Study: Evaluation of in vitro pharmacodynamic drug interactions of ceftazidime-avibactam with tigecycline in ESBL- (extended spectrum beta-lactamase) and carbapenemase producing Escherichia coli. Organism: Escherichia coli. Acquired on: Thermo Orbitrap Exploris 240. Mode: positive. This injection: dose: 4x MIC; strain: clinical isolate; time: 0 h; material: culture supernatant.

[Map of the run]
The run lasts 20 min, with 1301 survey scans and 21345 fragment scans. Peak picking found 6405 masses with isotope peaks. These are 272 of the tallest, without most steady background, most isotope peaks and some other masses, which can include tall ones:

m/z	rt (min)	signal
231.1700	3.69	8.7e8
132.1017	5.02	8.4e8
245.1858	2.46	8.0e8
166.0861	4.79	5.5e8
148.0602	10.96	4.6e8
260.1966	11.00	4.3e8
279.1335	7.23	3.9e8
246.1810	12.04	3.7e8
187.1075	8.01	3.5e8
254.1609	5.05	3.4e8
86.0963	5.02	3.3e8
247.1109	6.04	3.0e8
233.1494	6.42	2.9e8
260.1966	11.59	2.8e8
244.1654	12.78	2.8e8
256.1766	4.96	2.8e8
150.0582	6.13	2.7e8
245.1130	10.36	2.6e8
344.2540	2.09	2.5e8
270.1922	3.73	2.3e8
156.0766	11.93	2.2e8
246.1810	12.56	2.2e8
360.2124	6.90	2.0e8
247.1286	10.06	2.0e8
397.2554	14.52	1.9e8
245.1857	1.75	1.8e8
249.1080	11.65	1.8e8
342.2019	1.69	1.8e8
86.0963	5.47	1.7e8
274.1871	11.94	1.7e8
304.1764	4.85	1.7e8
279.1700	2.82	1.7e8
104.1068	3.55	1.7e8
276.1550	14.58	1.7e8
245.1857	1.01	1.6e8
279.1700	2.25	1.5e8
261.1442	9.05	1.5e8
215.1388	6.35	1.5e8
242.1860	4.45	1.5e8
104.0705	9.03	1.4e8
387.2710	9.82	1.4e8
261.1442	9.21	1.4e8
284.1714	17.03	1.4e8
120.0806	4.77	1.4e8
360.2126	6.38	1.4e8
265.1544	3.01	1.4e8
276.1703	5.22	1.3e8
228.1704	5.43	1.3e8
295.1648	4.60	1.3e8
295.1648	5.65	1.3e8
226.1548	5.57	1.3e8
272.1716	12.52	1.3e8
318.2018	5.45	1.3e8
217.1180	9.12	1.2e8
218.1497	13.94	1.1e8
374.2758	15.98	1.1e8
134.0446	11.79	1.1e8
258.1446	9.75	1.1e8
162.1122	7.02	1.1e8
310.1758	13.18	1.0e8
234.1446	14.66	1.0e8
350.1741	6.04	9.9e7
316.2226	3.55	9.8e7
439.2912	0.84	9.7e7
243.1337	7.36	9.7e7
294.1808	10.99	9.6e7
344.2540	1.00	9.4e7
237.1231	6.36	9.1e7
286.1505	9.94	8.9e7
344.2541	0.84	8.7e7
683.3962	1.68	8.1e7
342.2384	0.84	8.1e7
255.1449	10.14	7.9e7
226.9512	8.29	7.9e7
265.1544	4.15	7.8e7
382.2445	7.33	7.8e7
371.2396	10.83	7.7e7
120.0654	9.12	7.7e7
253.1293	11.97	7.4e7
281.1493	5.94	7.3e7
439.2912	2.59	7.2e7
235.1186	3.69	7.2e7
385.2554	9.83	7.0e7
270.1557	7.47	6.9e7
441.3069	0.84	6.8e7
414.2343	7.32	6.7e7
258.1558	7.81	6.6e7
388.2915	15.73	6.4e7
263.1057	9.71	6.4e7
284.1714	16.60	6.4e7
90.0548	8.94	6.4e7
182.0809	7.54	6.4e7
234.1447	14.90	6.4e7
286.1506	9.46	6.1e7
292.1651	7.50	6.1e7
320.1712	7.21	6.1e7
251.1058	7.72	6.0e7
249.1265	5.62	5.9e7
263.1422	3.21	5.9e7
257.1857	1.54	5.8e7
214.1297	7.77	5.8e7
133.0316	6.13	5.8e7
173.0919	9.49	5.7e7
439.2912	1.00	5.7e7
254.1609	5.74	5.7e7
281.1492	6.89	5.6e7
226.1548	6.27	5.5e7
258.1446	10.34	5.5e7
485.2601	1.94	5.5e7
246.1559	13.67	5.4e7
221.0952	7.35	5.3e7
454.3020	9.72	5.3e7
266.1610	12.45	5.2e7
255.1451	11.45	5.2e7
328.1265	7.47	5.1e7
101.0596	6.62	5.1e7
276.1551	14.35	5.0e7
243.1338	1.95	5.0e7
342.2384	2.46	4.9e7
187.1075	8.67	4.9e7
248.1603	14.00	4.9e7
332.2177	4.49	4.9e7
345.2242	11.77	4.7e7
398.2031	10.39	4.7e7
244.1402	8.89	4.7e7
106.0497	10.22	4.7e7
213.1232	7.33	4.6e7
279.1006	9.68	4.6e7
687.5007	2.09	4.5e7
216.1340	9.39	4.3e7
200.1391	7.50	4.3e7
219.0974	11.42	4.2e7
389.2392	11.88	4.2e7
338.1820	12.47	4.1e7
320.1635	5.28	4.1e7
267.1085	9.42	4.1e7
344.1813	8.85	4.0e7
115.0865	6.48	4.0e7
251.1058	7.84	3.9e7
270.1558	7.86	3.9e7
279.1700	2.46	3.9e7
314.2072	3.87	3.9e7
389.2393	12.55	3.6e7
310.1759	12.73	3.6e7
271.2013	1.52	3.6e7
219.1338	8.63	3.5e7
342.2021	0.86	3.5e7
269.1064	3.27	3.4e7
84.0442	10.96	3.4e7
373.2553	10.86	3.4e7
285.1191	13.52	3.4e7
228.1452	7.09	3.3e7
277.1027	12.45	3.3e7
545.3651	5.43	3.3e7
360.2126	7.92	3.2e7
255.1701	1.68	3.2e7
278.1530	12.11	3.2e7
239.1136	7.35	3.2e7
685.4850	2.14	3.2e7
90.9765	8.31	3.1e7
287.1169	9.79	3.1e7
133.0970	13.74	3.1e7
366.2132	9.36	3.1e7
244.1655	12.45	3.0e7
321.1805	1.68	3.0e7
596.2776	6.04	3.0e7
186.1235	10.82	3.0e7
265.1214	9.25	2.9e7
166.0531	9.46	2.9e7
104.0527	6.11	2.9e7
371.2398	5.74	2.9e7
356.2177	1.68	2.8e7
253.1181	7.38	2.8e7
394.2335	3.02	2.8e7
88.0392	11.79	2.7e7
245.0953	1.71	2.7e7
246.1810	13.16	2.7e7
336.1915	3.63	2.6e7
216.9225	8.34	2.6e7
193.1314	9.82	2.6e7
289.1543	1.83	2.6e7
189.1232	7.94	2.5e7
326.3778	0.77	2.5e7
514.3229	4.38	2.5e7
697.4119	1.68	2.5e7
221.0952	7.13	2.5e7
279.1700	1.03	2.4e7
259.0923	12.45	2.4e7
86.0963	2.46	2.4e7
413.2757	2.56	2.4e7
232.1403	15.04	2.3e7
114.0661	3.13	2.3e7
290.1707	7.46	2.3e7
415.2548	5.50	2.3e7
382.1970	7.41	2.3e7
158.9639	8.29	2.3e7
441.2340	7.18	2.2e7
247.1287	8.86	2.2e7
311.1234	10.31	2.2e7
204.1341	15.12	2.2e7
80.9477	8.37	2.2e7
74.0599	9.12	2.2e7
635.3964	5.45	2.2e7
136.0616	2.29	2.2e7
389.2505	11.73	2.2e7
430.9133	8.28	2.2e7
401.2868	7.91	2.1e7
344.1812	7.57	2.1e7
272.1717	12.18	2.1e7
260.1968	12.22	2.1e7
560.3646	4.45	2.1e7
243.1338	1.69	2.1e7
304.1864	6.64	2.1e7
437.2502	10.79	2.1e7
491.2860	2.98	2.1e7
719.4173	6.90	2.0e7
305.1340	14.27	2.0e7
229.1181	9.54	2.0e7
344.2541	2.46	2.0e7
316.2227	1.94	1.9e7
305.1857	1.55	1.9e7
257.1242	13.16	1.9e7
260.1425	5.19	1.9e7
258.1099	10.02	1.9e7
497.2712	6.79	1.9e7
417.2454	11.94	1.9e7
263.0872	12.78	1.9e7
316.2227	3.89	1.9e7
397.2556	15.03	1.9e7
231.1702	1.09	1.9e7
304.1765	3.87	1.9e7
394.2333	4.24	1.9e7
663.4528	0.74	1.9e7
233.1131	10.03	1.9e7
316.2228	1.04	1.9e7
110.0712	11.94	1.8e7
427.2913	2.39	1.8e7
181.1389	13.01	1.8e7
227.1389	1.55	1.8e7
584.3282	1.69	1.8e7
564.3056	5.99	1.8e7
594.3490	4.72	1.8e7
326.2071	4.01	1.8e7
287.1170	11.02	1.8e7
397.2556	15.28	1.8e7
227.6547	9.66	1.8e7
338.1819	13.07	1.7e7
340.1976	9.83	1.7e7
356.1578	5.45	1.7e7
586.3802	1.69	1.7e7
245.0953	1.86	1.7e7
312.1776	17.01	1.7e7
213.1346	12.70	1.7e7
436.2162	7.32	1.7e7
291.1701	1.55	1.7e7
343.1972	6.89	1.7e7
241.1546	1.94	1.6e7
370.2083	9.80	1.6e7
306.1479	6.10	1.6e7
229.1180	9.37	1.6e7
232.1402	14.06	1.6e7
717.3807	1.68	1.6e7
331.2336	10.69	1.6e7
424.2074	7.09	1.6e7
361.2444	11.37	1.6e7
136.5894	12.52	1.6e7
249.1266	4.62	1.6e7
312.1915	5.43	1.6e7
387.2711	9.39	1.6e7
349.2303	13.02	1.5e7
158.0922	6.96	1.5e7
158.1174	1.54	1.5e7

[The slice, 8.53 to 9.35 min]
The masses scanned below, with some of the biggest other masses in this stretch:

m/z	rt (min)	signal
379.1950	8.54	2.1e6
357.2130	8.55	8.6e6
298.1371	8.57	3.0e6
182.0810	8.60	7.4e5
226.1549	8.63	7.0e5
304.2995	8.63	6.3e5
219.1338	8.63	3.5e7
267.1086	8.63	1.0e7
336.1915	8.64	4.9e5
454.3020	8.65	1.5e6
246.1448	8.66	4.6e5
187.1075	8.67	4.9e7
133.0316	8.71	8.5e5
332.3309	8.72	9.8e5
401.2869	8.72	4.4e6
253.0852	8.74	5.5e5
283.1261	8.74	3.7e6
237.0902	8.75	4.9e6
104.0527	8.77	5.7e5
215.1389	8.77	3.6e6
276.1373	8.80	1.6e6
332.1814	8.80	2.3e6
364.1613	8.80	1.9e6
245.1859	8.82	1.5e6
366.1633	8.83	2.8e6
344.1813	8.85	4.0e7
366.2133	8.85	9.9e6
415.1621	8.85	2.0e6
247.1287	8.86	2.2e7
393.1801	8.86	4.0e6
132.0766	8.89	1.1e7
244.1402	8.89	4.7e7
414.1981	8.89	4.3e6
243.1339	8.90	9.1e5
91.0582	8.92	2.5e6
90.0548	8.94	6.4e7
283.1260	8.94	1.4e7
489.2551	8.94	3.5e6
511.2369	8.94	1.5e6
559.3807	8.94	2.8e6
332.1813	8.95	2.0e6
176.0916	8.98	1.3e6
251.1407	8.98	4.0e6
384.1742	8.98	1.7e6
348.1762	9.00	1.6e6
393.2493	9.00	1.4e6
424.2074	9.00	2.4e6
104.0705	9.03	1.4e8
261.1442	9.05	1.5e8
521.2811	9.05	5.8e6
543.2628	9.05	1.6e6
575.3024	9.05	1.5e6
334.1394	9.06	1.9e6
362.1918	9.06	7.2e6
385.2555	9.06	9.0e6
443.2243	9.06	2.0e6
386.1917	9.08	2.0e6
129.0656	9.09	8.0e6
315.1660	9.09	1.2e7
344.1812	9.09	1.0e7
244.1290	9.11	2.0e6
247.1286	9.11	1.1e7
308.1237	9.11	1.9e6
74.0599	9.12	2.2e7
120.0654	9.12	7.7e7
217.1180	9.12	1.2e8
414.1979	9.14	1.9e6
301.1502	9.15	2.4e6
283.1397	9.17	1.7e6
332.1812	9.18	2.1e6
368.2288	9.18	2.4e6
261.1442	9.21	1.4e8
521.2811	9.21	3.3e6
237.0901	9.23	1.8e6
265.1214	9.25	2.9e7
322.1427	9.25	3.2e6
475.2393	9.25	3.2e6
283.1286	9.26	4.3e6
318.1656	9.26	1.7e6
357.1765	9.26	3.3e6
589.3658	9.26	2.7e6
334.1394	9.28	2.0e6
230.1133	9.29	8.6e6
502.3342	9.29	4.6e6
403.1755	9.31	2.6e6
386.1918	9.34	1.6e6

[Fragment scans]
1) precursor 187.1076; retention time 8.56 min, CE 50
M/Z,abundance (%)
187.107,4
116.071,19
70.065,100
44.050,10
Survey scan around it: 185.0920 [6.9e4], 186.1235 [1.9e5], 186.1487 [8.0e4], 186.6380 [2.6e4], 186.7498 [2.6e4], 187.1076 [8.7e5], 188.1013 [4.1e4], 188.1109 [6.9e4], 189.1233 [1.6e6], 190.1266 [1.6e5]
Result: C8H15N2O3+; most likely C8H14N2O3 as [M+H]+. No structure assigned. Class: Carboxylic acids and derivatives.
Possible structures for C8H14N2O3 [M+H]+ (probability):
- Alanyl-proline, CC(N)C(=O)N1CCCC1C(=O)O, p=0.37
- none of these, p=0.63

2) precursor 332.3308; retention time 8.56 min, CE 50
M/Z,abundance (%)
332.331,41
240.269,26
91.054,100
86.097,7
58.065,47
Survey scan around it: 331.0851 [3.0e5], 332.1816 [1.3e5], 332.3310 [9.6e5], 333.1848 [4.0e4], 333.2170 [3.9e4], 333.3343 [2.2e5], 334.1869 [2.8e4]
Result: Composition C23H42N+; not identified further. Class: Benzene and substituted derivatives.

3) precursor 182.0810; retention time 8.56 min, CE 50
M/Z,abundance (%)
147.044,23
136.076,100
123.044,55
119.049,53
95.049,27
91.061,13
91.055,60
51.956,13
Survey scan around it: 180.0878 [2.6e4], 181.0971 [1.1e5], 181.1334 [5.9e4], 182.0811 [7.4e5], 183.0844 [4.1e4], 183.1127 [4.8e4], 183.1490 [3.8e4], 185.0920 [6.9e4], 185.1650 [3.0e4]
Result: Level 2: Tyrosine | C9H11NO3 | [M+H]+ | NC(Cc1ccc(O)cc1)C(=O)O. Class: Organic acids and derivatives > Carboxylic acids and derivatives.

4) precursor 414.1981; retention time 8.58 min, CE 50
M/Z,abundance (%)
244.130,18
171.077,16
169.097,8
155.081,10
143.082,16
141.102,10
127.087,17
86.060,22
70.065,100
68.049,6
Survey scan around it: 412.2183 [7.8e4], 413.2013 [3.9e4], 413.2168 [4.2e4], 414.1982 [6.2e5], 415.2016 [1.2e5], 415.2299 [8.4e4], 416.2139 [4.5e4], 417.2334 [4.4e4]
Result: C17H28N5O7+; most likely C17H27N5O7 as [M+H]+. No structure assigned. Class: Polypeptides.
Possible structures for C17H27N5O7 [M+H]+ (probability):
- CC(NC(=O)C1CCCN1C(=O)CNC(=O)C1CC(O)CN1)C(=O)NCC(=O)O (in silico), p=0.17
- none of these, p=0.83

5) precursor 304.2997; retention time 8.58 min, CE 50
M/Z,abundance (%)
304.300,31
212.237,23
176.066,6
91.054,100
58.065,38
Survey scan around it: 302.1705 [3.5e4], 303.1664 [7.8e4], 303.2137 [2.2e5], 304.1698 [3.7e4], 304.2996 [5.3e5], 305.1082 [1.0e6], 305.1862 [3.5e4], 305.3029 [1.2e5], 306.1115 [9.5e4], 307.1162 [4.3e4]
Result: Benzododecinium, CCCCCCCCCCCC[N+](C)(C)Cc1ccccc1 or a close isomer (C21H38N, [M]+).

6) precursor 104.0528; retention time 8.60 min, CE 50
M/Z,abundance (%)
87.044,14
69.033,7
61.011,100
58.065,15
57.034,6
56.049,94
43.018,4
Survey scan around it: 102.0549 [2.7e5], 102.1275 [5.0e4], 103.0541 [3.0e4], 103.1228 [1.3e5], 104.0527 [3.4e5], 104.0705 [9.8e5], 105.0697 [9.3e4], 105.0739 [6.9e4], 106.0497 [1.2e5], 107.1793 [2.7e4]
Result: Composition C4H10NS+; not identified further. Possibly formed in the source.

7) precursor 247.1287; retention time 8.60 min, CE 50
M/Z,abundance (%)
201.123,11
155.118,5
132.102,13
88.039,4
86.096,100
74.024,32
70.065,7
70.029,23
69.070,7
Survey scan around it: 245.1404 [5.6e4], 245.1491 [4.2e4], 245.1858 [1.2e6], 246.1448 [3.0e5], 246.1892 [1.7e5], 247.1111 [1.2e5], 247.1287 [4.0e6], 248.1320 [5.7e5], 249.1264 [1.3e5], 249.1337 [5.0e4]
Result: C10H19N2O5+; most likely C10H18N2O5 as [M+H]+. No structure assigned.
Possible structures for C10H18N2O5 [M+H]+ (probability):
- beta-Aspartylleucine, CC(C)CC(NC(=O)CC(N)C(=O)O)C(=O)O, p=0.43
- Asp-Ile, CCC(C)C(NC(=O)C(N)CC(=O)O)C(=O)O, p=0.03
- none of these, p=0.54

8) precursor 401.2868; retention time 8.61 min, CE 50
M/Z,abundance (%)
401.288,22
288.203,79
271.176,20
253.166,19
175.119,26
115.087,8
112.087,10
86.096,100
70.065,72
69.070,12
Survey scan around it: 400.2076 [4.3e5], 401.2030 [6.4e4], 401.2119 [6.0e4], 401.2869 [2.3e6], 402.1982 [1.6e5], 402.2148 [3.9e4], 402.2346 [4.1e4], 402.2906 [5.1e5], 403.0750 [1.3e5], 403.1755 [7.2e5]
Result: isoleucylleucylarginine, CCC(C)C(N)C(=O)NC(CC(C)C)C(=O)NC(CCCN=C(N)N)C(=O)O or a close isomer (C18H36N6O4, [M+H]+). Class: Polypeptides.

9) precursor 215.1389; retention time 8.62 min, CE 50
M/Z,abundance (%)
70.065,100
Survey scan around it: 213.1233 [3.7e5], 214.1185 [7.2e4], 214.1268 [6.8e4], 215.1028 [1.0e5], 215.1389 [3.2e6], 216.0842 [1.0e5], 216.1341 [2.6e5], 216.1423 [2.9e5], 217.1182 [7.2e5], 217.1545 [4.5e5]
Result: Composition C10H19N2O3+; not identified further. Class: Carboxylic acids and derivatives.

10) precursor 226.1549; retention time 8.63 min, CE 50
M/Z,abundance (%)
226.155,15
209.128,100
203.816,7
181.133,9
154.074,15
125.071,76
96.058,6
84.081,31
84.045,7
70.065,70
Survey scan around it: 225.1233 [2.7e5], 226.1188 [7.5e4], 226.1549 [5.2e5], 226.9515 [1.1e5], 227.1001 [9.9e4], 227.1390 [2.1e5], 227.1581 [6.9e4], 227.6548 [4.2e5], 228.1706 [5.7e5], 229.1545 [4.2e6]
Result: C11H20N3O2+; most likely C11H19N3O2 as [M+H]+. No structure assigned. Class: Carboxylic acids and derivatives.

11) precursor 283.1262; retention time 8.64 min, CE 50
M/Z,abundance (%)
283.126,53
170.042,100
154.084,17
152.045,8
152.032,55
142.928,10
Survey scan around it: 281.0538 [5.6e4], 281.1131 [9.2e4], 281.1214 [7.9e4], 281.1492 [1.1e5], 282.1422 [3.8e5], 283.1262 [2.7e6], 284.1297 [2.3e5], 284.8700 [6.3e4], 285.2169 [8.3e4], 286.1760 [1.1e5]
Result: C11H20N2NaO5+; most likely C11H20N2O5 as [M+Na]+. No structure assigned. Class: Carboxylic acids and derivatives.

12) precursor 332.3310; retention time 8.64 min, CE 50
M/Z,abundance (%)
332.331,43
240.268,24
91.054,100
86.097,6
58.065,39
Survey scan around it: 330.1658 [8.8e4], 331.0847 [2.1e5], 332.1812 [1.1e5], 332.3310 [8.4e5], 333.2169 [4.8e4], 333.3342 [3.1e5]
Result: Composition C23H42N+; not identified further. Class: Benzene and substituted derivatives.

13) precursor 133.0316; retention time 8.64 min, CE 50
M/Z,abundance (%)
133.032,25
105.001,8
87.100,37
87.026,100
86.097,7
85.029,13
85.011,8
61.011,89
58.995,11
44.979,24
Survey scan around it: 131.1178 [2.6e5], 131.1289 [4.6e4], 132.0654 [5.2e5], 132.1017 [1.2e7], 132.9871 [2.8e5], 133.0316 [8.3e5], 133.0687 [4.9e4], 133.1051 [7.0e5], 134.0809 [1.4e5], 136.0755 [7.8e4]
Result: Composition C5H9O2S+; not identified further. Possibly formed in the source.

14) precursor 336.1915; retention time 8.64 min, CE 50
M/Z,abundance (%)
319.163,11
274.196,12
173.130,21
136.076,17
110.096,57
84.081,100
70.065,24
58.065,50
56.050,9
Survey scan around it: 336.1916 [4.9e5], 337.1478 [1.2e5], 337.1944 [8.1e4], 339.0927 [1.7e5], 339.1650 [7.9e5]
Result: C17H26N3O4+; most likely C17H25N3O4 as [M+H]+. No structure assigned. Class: Carboxylic acids and derivatives.
Possible structures for C17H25N3O4 [M+H]+ (probability):
- NCCCN1CCCC1C(=O)NC(Cc1ccc(O)cc1)C(=O)O (in silico), p=0.12
- none of these, p=0.88

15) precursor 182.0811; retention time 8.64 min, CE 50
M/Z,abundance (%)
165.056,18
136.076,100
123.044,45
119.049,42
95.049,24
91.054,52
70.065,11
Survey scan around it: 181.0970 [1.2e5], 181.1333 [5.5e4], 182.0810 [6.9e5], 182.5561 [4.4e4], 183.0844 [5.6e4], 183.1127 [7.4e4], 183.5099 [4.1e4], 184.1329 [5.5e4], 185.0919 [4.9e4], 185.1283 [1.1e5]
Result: Level 2: Tyrosine | C9H11NO3 | [M+H]+ | NC(Cc1ccc(O)cc1)C(=O)O. (Organic acids and derivatives > Carboxylic acids and derivatives)

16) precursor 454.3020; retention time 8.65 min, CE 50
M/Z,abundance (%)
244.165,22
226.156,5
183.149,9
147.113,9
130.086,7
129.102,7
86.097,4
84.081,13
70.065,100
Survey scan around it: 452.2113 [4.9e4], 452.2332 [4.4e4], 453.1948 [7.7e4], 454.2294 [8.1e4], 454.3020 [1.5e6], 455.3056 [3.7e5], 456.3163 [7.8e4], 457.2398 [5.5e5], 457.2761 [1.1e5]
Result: Level 3: related to the [M+H]+ ion of prolylprolyllysine, NCCCCC(NC(=O)C1CCCN1C(=O)C1CCCN1)C(=O)O, with +C6H11NO (+113.0841 Da). Likely C22H39N5O5, observed as [M+H]+. The formula is firmer than the structure.

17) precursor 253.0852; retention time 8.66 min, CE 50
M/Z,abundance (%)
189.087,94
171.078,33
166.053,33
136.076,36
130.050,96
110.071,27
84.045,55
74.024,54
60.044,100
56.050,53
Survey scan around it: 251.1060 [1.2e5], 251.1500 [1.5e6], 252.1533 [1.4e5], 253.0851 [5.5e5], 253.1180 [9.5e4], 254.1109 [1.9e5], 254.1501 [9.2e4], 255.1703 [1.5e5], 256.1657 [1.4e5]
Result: C8H17N2O5S+; most likely C8H16N2O5S as [M+H]+. No structure assigned.
Possible structures for C8H16N2O5S [M+H]+ (probability):
- CS(=O)CCC(NC(=O)C(N)CO)C(=O)O (in silico), p=0.16
- none of these, p=0.84

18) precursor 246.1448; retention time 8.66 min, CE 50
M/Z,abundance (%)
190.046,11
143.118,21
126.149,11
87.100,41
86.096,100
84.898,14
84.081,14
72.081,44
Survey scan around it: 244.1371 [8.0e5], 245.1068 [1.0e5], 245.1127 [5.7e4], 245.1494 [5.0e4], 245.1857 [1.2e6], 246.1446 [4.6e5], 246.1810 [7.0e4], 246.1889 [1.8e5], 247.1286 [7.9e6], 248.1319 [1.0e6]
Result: C10H20N3O4+; most likely C10H19N3O4 as [M+H]+. No structure assigned.

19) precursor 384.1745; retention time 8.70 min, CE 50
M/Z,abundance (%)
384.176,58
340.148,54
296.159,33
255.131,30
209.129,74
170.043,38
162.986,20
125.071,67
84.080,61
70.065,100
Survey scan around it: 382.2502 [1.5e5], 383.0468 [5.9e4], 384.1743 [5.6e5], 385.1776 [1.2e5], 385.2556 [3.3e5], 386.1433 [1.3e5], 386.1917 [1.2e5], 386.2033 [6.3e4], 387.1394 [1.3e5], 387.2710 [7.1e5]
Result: C15H27N3NaO7+; most likely C15H27N3O7 as [M+Na]+. No structure assigned.

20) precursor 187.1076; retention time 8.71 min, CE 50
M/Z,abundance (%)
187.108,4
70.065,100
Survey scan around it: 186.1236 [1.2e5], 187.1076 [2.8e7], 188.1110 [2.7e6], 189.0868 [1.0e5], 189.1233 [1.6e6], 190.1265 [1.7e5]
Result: Composition C8H15N2O3+; not identified further.
Possible structures for C8H14N2O3 [M+H]+ (probability):
- Alanyl-proline, CC(N)C(=O)N1CCCC1C(=O)O, p=0.15
- Methyl prolylglycinate, COC(=O)CNC(=O)C1CCCN1, p=0.08
- none of these, p=0.77

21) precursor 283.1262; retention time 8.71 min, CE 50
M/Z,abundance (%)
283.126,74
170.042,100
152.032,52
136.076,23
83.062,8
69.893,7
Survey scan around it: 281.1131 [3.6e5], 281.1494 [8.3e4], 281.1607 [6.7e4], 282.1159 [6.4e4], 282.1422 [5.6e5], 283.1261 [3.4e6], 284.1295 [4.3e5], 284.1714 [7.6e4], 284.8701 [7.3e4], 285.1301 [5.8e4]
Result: C11H20N2NaO5+; most likely C11H20N2O5 as [M+Na]+. No structure assigned. Class: Carboxylic acids and derivatives.
Possible structures for C11H20N2O5 [M+Na]+ (probability):
- Leu-Glu, CC(C)CC(N)C(=O)NC(CCC(=O)O)C(=O)O, p=0.08
- Isoleucylglutamate, CCC(C)C(N)C(=O)NC(CCC(=O)O)C(=O)O, p=0.03
- none of these, p=0.89

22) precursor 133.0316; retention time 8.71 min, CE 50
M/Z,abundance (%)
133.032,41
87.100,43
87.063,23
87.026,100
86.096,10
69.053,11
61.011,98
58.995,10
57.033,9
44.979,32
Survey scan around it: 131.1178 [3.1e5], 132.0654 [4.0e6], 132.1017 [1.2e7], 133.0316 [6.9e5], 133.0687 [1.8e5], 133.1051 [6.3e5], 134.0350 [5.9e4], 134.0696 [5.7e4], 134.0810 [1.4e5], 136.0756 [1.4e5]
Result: Composition C5H9O2S+; not identified further. Possibly formed in the source.

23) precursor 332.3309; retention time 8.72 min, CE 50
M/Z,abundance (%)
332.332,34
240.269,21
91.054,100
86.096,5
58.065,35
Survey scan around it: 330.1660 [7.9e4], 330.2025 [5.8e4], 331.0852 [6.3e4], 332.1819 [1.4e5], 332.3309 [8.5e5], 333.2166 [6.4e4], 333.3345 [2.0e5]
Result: Composition C23H42N+; not identified further. Class: Benzene and substituted derivatives.

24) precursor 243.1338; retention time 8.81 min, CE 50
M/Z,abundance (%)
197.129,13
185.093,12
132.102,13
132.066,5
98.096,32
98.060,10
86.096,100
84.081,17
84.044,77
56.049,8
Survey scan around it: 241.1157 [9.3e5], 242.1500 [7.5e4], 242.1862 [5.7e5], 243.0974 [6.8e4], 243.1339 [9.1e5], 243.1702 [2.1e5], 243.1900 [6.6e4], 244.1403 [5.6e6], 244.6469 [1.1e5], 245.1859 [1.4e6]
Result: Composition C11H19N2O4+; not identified further. Class: Carboxylic acids and derivatives.

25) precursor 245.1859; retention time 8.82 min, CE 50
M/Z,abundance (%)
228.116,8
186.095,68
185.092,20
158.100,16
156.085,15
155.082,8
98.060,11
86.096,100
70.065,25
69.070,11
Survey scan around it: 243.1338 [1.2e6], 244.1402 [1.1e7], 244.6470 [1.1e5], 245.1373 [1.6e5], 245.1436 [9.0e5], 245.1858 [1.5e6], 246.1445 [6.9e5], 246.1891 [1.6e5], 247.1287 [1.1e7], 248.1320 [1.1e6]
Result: C12H25N2O3+; most likely C12H24N2O3 as [M+H]+. No structure assigned. Class: Carboxylic acids and derivatives.

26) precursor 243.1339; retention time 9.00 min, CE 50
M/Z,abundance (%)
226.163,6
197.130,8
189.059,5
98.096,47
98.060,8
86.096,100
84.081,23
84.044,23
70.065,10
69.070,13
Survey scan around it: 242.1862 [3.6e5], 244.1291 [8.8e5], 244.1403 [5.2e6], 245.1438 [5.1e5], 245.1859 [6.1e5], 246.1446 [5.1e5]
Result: Composition C11H19N2O4+; not identified further. This scan alone may not settle the call.

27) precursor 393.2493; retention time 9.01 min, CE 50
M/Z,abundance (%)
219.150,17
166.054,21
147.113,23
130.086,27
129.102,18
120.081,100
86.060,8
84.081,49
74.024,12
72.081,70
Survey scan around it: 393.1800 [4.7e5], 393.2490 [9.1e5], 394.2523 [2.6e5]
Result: Tentatively valylphenylalanyllysine, CC(C)C(N)C(=O)NC(Cc1ccccc1)C(=O)NC(CCCCN)C(=O)O or a related isomer (C20H32N4O4, [M+H]+). Class: Polypeptides.

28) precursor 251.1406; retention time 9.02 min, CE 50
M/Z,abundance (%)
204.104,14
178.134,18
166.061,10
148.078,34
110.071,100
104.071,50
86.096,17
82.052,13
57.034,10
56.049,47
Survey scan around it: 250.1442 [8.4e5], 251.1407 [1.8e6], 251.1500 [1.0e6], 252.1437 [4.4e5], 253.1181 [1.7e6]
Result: By mass alone: 104.071 C4H10NO2+, 86.096 C5H12N+, 57.034 C3H5O+, 56.049 C3H6N+. Possible markers: 86.096 (leucine or isoleucine immonium). No confident formula. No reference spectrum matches.

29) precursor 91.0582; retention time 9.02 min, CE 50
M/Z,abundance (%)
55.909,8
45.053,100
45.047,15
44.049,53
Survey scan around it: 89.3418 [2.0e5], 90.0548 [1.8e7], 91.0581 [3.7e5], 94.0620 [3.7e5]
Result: Mass differences fit CH2O2 to 45.053. Composition C3H8NO2+; not identified further. The selected precursor is its M+1 isotope peak.

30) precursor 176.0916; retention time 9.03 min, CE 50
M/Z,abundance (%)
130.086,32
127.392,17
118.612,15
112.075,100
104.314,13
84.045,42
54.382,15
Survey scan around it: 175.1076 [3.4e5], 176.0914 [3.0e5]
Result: Mass differences fit CH2O2 to 130.086, CH2O2 + H2O to 112.075. Tentatively 2-(ethylamino)pentanedioic acid, CCNC(CCC(=O)O)C(=O)O (C7H13NO4, [M+H]+).
Possible structures for C7H13NO4 [M+H]+ (probability):
- 2-(ethylamino)pentanedioic acid, CCNC(CCC(=O)O)C(=O)O, p=0.54
- none of these, p=0.46

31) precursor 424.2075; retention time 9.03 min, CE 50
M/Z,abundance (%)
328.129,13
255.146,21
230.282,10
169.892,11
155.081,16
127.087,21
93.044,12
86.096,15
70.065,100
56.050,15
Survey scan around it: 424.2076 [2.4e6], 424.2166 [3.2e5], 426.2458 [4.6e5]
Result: C20H30N3O7+; most likely C20H29N3O7 as [M+H]+. No structure assigned. Class: Polypeptides. This scan alone may not settle the call.
Possible structures for C20H29N3O7 [M+H]+ (probability):
- Ile-Glu-Tyr, CCC(C)C(N)C(=O)NC(CCC(=O)O)C(=O)NC(Cc1ccc(O)cc1)C(=O)O, p=0.48
- Leu-Glu-Tyr, CC(C)CC(N)C(=O)NC(CCC(=O)O)C(=O)NC(Cc1ccc(O)cc1)C(=O)O, p=0.04
- none of these, p=0.48

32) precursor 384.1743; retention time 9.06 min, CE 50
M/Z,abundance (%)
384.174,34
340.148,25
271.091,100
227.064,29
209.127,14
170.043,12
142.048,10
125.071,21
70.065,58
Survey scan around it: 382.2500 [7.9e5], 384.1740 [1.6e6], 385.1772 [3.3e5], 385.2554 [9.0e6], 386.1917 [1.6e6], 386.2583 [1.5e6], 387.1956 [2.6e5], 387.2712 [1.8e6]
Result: Tentatively Thr-Ile-Glu, CCC(C)C(NC(=O)C(N)C(C)O)C(=O)NC(CCC(=O)O)C(=O)O or a related isomer (C15H27N3O7, [M+Na]+).

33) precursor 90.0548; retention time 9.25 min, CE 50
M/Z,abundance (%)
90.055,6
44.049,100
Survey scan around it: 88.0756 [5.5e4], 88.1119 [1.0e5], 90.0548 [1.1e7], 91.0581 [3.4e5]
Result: Mass differences fit CH2O2 to 44.049. C3H8NO2+; most likely C3H7NO2 as [M+H]+. No structure assigned. Class: Carboxylic acids and derivatives. This scan alone may not settle the call.
Possible structures for C3H7NO2 [M+H]+ (probability):
- Alanine, CC(N)C(=O)O, p=0.46
- Sarcosine, CNCC(=O)O, p=0.12
- none of these, p=0.42

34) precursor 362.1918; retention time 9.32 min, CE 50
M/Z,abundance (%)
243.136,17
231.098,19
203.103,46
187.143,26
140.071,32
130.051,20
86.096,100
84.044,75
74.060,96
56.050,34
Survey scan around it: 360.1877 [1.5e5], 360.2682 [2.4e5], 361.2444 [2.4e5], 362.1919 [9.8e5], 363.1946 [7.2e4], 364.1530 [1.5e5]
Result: This mass peaks at the same time as that of scan 32, and together they fit one molecule, C15H27N3O7, as [M+Na]+ there and [M+H]+ here. Without that clue: Tentatively Thr-Glu-Ile, CCC(C)C(NC(=O)C(CCC(=O)O)NC(=O)C(N)C(C)O)C(=O)O or a related isomer (C15H27N3O7, [M+H]+). Class: Polypeptides.

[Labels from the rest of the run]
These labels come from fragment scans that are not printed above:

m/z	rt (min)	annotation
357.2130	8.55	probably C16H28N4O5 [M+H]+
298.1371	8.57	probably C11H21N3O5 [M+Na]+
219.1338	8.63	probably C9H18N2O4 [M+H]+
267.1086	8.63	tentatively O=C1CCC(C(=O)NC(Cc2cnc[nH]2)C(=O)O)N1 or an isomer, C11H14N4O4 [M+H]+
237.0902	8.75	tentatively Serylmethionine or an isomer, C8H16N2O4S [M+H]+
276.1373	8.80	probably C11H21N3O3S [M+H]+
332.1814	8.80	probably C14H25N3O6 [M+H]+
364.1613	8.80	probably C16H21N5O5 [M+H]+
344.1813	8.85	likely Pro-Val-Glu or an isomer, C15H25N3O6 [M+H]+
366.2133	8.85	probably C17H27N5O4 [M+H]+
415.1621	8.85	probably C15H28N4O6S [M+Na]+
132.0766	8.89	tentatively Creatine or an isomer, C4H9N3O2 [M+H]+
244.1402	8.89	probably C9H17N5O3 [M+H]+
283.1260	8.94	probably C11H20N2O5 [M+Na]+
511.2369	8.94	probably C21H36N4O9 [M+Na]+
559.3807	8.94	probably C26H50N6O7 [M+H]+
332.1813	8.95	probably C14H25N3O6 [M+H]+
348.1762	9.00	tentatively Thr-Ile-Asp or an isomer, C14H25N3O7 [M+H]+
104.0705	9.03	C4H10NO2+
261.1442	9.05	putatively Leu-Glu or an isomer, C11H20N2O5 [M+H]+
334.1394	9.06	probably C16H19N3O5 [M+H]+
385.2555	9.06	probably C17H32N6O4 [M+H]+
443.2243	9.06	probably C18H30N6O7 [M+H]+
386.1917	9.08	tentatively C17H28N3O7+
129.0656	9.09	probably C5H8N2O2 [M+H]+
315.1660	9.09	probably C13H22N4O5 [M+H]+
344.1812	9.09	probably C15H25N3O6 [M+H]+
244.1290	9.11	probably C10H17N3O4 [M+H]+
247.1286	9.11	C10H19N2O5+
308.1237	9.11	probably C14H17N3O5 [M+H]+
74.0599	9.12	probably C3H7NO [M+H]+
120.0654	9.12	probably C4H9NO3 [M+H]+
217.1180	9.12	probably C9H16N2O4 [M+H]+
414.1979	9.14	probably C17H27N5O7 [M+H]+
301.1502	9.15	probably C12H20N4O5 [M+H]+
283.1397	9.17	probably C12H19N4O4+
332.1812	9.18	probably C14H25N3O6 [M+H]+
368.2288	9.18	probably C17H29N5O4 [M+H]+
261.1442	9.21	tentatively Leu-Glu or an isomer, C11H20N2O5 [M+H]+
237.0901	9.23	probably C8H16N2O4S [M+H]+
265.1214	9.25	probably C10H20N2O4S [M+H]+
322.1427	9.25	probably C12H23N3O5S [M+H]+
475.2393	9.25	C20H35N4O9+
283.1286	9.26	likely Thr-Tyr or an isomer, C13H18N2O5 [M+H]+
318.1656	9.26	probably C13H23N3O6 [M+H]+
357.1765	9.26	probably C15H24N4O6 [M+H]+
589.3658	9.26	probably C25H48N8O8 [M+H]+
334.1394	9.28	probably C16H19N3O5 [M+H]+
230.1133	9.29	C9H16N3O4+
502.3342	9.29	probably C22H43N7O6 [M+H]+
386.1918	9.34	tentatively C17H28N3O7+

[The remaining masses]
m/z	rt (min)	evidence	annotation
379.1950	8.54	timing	probably [M+Na]+ of the molecule that gives 357.2130 (C16H28N4O5)
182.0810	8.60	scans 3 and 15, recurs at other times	putatively Tyrosine, C9H11NO3 [M+H]+ (perhaps background, or a peak's tail)
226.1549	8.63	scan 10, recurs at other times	probably C11H19N3O2 [M+H]+ (perhaps background, or a peak's tail)
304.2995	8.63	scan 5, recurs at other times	Benzododecinium or an isomer, C21H38N [M]+, usually a lab contaminant (perhaps background, or a peak's tail)
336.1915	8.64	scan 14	probably C17H25N3O4 [M+H]+
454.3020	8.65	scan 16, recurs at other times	probably C22H39N5O5 [M+H]+ (perhaps background, or a peak's tail)
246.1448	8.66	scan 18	probably C10H19N3O4 [M+H]+
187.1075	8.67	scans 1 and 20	probably C8H14N2O3 [M+H]+
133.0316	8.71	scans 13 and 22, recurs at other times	C5H9O2S+ (perhaps background, or a peak's tail)
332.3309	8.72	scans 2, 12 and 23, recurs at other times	C23H42N+ (perhaps background, or a peak's tail)
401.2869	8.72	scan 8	isoleucylleucylarginine or an isomer, C18H36N6O4 [M+H]+
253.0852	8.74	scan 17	probably C8H16N2O5S [M+H]+
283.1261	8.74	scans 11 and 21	probably C11H20N2O5 [M+Na]+
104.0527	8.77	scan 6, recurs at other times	C4H10NS+ (perhaps background, or a peak's tail)
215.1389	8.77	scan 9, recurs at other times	C10H19N2O3+ (perhaps background, or a peak's tail)
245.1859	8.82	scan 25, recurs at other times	probably C12H24N2O3 [M+H]+ (perhaps background, or a peak's tail)
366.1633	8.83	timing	probably [M+Na]+ of the molecule that gives 344.1813 (likely Pro-Val-Glu or an isomer)
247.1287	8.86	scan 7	probably C10H18N2O5 [M+H]+
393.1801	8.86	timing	probably [M+H]+ of the molecule that gives 415.1621 (C15H28N4O6S)
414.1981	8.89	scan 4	probably C17H27N5O7 [M+H]+
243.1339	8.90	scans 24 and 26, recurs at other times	C11H19N2O4+ (perhaps background, or a peak's tail)
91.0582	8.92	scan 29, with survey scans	probably an isotope peak of 90.0548
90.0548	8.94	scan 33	probably C3H7NO2 [M+H]+
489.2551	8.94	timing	probably [M+H]+ of the molecule that gives 511.2369 (C21H36N4O9)
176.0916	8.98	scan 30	tentatively 2-(ethylamino)pentanedioic acid, C7H13NO4 [M+H]+
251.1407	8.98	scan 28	unassigned
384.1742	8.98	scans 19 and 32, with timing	tentatively Thr-Ile-Glu or an isomer, C15H27N3O7 [M+Na]+, though it may just be [M+Na]+ of the molecule that gives 362.1918 (tentatively Thr-Glu-Ile or an isomer)
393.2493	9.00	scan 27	tentatively valylphenylalanyllysine or an isomer, C20H32N4O4 [M+H]+
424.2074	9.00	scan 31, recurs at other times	probably C20H29N3O7 [M+H]+ (perhaps background, or a peak's tail)
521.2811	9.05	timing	probably [2M+H]+ of the molecule that gives 261.1442 (putatively Leu-Glu or an isomer)
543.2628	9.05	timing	probably [2M+Na]+ of the molecule that gives 261.1442 (putatively Leu-Glu or an isomer)
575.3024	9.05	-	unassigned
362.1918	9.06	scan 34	tentatively Thr-Glu-Ile or an isomer, C15H27N3O7 [M+H]+
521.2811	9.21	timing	probably [2M+H]+ of the molecule that gives 261.1442 (tentatively Leu-Glu or an isomer)
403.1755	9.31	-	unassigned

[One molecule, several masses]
- At 8.55 min, 2 masses probably come from one molecule, C16H28N4O5: 357.2130 [M+H]+ and 379.1950 [M+Na]+.
- At 8.85 min, 2 masses probably come from one molecule, likely Pro-Val-Glu or an isomer (C15H25N3O6): 344.1813 [M+H]+ and 366.1633 [M+Na]+.
- At 8.85 min, 2 masses probably come from one molecule, C15H28N4O6S: 415.1621 [M+Na]+ and 393.1801 [M+H]+.
- At 8.94 min, 2 masses probably come from one molecule, C21H36N4O9: 511.2369 [M+Na]+ and 489.2551 [M+H]+.
- At 9.05 min, 3 masses probably come from one molecule, putatively Leu-Glu or an isomer (C11H20N2O5): 261.1442 [M+H]+, 521.2811 [2M+H]+ and 543.2628 [2M+Na]+.
- At 9.21 min, 2 masses probably come from one molecule, tentatively Leu-Glu or an isomer (C11H20N2O5): 261.1442 [M+H]+ and 521.2811 [2M+H]+.